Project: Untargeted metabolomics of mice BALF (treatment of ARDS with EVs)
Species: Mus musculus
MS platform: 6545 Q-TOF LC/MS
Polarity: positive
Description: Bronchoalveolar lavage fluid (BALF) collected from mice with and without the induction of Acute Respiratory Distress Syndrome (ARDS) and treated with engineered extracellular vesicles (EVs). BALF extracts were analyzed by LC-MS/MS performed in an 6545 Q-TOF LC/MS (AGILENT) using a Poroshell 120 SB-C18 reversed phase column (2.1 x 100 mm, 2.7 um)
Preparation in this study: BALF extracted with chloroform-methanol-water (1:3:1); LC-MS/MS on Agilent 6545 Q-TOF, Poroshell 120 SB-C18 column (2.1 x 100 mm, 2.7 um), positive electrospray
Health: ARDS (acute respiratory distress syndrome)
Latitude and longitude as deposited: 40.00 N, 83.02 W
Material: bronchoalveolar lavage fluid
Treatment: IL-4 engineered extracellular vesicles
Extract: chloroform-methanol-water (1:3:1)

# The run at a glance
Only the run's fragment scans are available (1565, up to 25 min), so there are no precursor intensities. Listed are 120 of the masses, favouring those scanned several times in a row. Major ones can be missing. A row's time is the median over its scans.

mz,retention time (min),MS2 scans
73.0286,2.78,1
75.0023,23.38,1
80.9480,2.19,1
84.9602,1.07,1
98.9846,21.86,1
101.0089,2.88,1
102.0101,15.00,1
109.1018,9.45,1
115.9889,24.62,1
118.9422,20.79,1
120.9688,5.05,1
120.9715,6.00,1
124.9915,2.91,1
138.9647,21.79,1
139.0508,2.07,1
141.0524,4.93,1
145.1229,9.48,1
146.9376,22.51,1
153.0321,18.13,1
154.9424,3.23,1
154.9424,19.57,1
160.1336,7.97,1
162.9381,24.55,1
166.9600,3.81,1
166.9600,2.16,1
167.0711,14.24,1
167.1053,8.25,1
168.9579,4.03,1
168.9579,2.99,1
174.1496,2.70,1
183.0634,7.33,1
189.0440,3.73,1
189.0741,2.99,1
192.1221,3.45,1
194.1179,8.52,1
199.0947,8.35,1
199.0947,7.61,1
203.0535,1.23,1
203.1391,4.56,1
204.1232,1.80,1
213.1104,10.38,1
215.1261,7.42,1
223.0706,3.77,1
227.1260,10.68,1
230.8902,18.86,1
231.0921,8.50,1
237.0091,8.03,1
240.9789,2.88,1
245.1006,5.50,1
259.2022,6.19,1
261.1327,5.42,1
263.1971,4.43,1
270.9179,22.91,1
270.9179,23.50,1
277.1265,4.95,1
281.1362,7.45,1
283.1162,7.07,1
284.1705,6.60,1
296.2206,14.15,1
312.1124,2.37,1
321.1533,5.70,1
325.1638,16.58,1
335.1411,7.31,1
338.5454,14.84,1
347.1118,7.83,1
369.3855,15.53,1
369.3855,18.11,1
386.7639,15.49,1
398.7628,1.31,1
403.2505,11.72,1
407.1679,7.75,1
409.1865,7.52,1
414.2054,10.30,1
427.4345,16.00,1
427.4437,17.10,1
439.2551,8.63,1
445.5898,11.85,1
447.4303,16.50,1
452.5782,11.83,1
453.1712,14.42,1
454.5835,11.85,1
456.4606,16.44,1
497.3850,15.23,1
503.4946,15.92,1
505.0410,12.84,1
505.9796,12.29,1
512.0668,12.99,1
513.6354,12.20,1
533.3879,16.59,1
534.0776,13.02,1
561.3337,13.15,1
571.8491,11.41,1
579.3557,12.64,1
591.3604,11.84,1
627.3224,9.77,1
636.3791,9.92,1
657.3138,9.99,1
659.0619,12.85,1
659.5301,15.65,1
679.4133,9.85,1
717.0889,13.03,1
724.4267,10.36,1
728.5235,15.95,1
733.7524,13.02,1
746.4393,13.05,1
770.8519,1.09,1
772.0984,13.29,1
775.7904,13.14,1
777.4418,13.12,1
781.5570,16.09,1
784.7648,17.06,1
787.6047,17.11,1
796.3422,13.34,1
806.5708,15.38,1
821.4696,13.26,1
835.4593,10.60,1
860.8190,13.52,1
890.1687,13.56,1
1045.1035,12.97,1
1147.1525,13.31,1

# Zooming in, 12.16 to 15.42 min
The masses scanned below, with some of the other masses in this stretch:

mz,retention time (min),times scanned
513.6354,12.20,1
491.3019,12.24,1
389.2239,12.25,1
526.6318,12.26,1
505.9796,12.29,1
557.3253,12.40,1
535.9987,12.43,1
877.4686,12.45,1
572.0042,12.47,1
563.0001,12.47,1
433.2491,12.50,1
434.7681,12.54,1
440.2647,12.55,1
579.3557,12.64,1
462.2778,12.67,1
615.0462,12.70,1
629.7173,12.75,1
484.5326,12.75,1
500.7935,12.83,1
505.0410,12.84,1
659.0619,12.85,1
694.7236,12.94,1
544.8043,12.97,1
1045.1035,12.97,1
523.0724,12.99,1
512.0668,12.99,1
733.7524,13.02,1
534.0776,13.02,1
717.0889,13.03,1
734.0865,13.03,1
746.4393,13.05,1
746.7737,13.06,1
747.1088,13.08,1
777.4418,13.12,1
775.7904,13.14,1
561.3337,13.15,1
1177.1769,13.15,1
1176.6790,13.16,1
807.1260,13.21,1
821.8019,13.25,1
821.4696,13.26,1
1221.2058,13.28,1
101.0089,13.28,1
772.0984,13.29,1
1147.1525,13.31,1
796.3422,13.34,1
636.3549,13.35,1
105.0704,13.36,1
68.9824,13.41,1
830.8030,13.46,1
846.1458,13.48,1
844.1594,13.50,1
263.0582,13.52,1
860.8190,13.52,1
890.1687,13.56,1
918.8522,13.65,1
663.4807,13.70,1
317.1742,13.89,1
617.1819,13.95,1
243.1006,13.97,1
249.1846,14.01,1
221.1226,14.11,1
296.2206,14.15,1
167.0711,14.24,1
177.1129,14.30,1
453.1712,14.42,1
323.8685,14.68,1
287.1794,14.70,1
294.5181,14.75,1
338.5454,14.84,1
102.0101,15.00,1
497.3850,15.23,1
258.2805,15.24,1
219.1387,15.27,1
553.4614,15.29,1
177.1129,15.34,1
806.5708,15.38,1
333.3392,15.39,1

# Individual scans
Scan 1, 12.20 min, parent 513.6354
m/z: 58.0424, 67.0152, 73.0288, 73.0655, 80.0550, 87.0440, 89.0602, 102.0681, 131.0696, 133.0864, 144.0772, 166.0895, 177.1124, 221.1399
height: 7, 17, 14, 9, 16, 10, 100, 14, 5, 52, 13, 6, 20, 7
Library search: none. Formula: undetermined.

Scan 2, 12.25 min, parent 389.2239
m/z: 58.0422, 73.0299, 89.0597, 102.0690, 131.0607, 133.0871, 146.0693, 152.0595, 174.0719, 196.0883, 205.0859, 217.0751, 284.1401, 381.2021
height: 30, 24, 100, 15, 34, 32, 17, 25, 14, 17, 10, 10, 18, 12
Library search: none. Formula: undetermined.

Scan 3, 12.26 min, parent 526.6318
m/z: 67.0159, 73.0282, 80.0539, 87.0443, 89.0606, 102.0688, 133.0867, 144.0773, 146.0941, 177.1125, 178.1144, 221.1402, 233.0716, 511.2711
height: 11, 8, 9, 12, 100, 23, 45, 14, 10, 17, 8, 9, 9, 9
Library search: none. Formula: undetermined.

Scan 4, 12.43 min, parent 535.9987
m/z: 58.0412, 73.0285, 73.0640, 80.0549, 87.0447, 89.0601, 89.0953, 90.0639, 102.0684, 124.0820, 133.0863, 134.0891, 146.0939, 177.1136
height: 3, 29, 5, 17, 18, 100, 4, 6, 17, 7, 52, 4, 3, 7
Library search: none. Formula: undetermined.

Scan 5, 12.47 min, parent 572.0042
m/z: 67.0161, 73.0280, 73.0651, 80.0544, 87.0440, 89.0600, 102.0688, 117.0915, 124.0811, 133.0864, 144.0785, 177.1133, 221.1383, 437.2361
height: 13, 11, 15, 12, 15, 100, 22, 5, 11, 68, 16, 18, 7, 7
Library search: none. Candidate ion formulas, none certain: C11H21NNaO20P2+ 0.10.

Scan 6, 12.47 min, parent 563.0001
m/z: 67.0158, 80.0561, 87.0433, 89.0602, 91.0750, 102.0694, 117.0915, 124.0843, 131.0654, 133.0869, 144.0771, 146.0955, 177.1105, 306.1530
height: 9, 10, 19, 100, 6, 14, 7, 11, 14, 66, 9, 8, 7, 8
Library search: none. Formula: undetermined.

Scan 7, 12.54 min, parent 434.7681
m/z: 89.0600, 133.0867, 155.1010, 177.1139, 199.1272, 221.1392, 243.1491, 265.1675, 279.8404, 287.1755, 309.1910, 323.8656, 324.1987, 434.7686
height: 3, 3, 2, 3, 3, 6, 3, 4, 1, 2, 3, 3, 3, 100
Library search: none. Formula: undetermined.

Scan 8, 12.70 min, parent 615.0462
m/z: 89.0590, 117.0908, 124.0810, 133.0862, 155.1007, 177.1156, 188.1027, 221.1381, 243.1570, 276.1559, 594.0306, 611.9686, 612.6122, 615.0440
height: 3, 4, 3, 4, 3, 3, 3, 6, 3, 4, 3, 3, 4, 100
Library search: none. Formula: undetermined.

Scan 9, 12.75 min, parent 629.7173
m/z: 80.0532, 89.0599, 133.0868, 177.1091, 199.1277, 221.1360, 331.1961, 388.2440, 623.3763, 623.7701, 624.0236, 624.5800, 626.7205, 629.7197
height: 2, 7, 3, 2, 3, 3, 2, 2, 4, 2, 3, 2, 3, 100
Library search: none. Formula: undetermined.

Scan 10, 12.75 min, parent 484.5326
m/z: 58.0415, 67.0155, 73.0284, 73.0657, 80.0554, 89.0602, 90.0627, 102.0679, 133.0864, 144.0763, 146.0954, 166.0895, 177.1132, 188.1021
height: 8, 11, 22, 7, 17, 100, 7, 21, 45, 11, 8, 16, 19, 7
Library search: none. Formula: undetermined.

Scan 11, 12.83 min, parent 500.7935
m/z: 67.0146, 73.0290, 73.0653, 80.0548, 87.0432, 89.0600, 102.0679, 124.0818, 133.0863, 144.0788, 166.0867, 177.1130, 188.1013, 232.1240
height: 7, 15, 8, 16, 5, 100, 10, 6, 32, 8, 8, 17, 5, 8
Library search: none. Formula: undetermined.

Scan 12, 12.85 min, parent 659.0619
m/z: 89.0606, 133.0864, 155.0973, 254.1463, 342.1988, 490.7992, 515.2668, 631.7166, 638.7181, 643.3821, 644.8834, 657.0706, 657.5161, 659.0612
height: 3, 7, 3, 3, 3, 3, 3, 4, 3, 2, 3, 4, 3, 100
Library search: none. Formula: undetermined.

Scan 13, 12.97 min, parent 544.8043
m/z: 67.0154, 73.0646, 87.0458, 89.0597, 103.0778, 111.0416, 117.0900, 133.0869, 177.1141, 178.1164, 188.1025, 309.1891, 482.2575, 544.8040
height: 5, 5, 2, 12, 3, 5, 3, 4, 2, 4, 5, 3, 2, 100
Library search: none. Formula: undetermined.

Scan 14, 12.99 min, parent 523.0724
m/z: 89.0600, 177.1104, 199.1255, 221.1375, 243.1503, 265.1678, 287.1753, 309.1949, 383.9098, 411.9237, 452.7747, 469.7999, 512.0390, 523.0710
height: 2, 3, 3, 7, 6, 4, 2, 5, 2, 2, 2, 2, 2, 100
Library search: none. Formula: undetermined.

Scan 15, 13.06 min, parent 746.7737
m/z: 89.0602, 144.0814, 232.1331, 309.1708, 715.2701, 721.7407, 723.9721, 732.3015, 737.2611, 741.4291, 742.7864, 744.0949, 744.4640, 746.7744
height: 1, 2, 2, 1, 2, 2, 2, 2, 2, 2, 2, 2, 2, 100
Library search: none. Formula: undetermined.

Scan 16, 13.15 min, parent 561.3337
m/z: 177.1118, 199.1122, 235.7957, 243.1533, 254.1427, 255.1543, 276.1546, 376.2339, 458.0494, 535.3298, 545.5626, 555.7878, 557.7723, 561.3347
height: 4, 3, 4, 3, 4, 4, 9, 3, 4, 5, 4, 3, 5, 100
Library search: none. Formula: undetermined.

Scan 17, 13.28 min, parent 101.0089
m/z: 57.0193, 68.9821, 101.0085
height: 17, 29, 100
Likely inorganic or metal-containing ion. This scan alone may not settle the call. Confidence 0.73.

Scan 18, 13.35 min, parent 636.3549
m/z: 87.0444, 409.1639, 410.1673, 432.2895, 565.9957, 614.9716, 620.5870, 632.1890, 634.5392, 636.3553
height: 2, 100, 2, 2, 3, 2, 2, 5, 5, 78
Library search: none. Candidate ion formulas, none certain: C37H50NO8+ 0.21.

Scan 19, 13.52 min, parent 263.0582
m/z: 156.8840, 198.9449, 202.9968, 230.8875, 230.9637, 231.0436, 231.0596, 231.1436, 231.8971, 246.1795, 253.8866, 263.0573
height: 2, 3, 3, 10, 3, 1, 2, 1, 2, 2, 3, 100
Likely inorganic or metal-containing ion. Confidence 0.65.

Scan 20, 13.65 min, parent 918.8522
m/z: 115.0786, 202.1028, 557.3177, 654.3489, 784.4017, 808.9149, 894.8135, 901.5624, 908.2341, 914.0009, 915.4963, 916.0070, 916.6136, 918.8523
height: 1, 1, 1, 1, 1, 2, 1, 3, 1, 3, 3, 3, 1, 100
Ion formula probably C58H112NO6+.

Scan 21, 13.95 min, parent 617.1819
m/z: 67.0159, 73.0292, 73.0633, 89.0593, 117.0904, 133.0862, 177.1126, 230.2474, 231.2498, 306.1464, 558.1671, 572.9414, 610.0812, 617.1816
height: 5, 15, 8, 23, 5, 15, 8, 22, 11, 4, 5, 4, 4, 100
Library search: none. Formula: undetermined.

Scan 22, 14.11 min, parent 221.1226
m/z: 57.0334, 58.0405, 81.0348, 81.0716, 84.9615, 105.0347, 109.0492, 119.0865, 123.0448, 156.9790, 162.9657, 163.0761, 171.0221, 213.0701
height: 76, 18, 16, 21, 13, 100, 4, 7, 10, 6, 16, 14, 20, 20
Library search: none. Formula: undetermined.

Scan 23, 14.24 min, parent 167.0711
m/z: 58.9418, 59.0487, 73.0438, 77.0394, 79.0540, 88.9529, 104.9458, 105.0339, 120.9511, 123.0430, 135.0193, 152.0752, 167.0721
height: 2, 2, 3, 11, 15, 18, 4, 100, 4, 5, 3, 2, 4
[M+H]+ of C9H10O3, probably 2-Hydroxyethyl benzoate, O=C(OCCO)c1ccccc1. Confidence 0.73. Likely class: Benzene and substituted derivatives.
Ranked candidates for C9H10O3 [M+H]+: 2-Hydroxyethyl benzoate, O=C(OCCO)c1ccccc1: 0.73; something else: 0.27
Annotated peaks: m/z 167.0721 precursor; m/z 105.0339 C7H5O+ benzoyl; m/z 79.0540 C6H7+ loss of C3H4O3; m/z 77.0394 C6H5+ phenyl

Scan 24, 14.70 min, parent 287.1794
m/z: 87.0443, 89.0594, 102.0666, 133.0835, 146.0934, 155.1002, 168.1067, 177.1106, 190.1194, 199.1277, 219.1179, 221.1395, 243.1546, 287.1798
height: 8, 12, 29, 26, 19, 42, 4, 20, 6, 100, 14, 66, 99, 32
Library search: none. Formula: undetermined.

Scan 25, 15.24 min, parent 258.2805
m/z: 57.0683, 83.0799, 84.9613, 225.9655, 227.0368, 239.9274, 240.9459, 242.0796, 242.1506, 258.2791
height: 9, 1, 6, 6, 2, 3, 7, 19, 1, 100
Ion formula probably C16H36NO+. This scan alone may not settle the call.

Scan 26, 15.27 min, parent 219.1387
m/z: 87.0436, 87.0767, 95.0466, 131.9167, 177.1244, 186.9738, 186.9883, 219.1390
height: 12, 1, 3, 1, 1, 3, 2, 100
Ion formula probably C14H19O2+. Confidence 0.82.
Ranked candidates for C14H18O2 [M+H]+: CC1C2CC(C1C(=O)O)C1C3C=CC(C3)C21: 0.09; methyl tetracyclo[6.2.1.13,6.02,7]dodec-9-ene-4-carboxylate, COC(=O)C1CC2CC1C1C3C=CC(C3)C21: 0.04; something else: 0.87
Annotated peaks: m/z 219.1390 precursor; m/z 87.0436 C4H7O2+ loss of C10H12

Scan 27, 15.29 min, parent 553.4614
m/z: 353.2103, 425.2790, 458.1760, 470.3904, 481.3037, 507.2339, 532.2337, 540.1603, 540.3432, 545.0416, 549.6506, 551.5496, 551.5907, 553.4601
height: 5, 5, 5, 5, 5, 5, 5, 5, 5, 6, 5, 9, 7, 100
Ion formula probably C35H62NaO3+. Another ion of the same compound would help confirm this.

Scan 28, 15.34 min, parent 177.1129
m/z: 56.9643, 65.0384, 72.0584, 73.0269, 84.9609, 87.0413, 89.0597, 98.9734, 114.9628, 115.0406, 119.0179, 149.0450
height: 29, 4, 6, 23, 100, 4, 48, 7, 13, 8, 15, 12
Ion formula probably C8H17O4+. Possibly formed in the source. Some main peaks are unassigned, so the spectrum may be mixed.

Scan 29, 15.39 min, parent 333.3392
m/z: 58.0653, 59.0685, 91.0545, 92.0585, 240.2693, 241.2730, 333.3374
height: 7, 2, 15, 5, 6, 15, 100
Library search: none. Formula: undetermined.

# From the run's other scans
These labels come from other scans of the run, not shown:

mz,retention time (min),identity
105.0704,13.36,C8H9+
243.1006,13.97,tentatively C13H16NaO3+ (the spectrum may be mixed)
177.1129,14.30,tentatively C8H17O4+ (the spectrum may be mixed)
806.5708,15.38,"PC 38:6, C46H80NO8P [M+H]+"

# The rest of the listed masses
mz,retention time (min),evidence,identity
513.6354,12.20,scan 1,unknown
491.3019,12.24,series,"likely an ethoxylated polymer, in a series with steps of C2H4O"
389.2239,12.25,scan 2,unknown
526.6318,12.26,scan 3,unknown
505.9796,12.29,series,"likely an ethoxylated polymer, in a series with steps of C2H4O"
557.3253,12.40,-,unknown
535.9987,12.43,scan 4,unknown
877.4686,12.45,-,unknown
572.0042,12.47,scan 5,unknown
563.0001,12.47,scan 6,unknown
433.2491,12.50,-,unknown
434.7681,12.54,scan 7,unknown
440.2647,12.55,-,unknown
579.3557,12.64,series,"likely an ethoxylated polymer, in a series with steps of C2H4O"
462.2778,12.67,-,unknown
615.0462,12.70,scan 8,unknown
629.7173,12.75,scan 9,unknown
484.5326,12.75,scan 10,unknown
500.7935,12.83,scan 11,unknown
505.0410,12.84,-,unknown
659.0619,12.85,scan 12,unknown
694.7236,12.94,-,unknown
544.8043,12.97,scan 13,unknown
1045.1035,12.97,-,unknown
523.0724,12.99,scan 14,unknown
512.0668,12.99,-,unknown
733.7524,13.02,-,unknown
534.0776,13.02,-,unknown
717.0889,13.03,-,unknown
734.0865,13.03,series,"likely an ethoxylated polymer, in a series with steps of C2H4O"
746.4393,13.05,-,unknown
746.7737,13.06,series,"likely an ethoxylated polymer, in a series with steps of C2H4O"
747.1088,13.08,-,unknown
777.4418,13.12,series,"likely an ethoxylated polymer, in a series with steps of C2H4O"
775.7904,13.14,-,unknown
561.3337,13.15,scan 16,unknown
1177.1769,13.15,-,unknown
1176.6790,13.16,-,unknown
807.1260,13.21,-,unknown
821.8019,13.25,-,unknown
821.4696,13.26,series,"likely an ethoxylated polymer, in a series with steps of C2H4O"
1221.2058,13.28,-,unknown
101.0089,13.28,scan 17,probably an inorganic or metal-containing ion
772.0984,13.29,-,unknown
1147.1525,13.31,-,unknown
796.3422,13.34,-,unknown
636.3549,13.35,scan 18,unknown
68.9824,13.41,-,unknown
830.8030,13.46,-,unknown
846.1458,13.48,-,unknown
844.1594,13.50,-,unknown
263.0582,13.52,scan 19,probably an inorganic or metal-containing ion
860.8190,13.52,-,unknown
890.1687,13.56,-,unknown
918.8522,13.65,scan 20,tentatively C58H112NO6+
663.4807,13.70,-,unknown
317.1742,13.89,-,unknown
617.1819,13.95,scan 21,unknown
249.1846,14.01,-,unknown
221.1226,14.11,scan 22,unknown
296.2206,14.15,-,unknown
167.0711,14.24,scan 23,"likely 2-Hydroxyethyl benzoate, C9H10O3 [M+H]+, usually a lab contaminant"
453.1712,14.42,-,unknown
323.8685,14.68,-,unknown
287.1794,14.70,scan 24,unknown
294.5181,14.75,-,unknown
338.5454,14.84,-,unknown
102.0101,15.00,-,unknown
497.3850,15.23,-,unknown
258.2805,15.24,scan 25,tentatively C16H36NO+
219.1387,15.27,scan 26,tentatively C14H19O2+
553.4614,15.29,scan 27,tentatively C35H62NaO3+
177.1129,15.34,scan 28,tentatively C8H17O4+ (the spectrum may be mixed)
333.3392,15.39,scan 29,unknown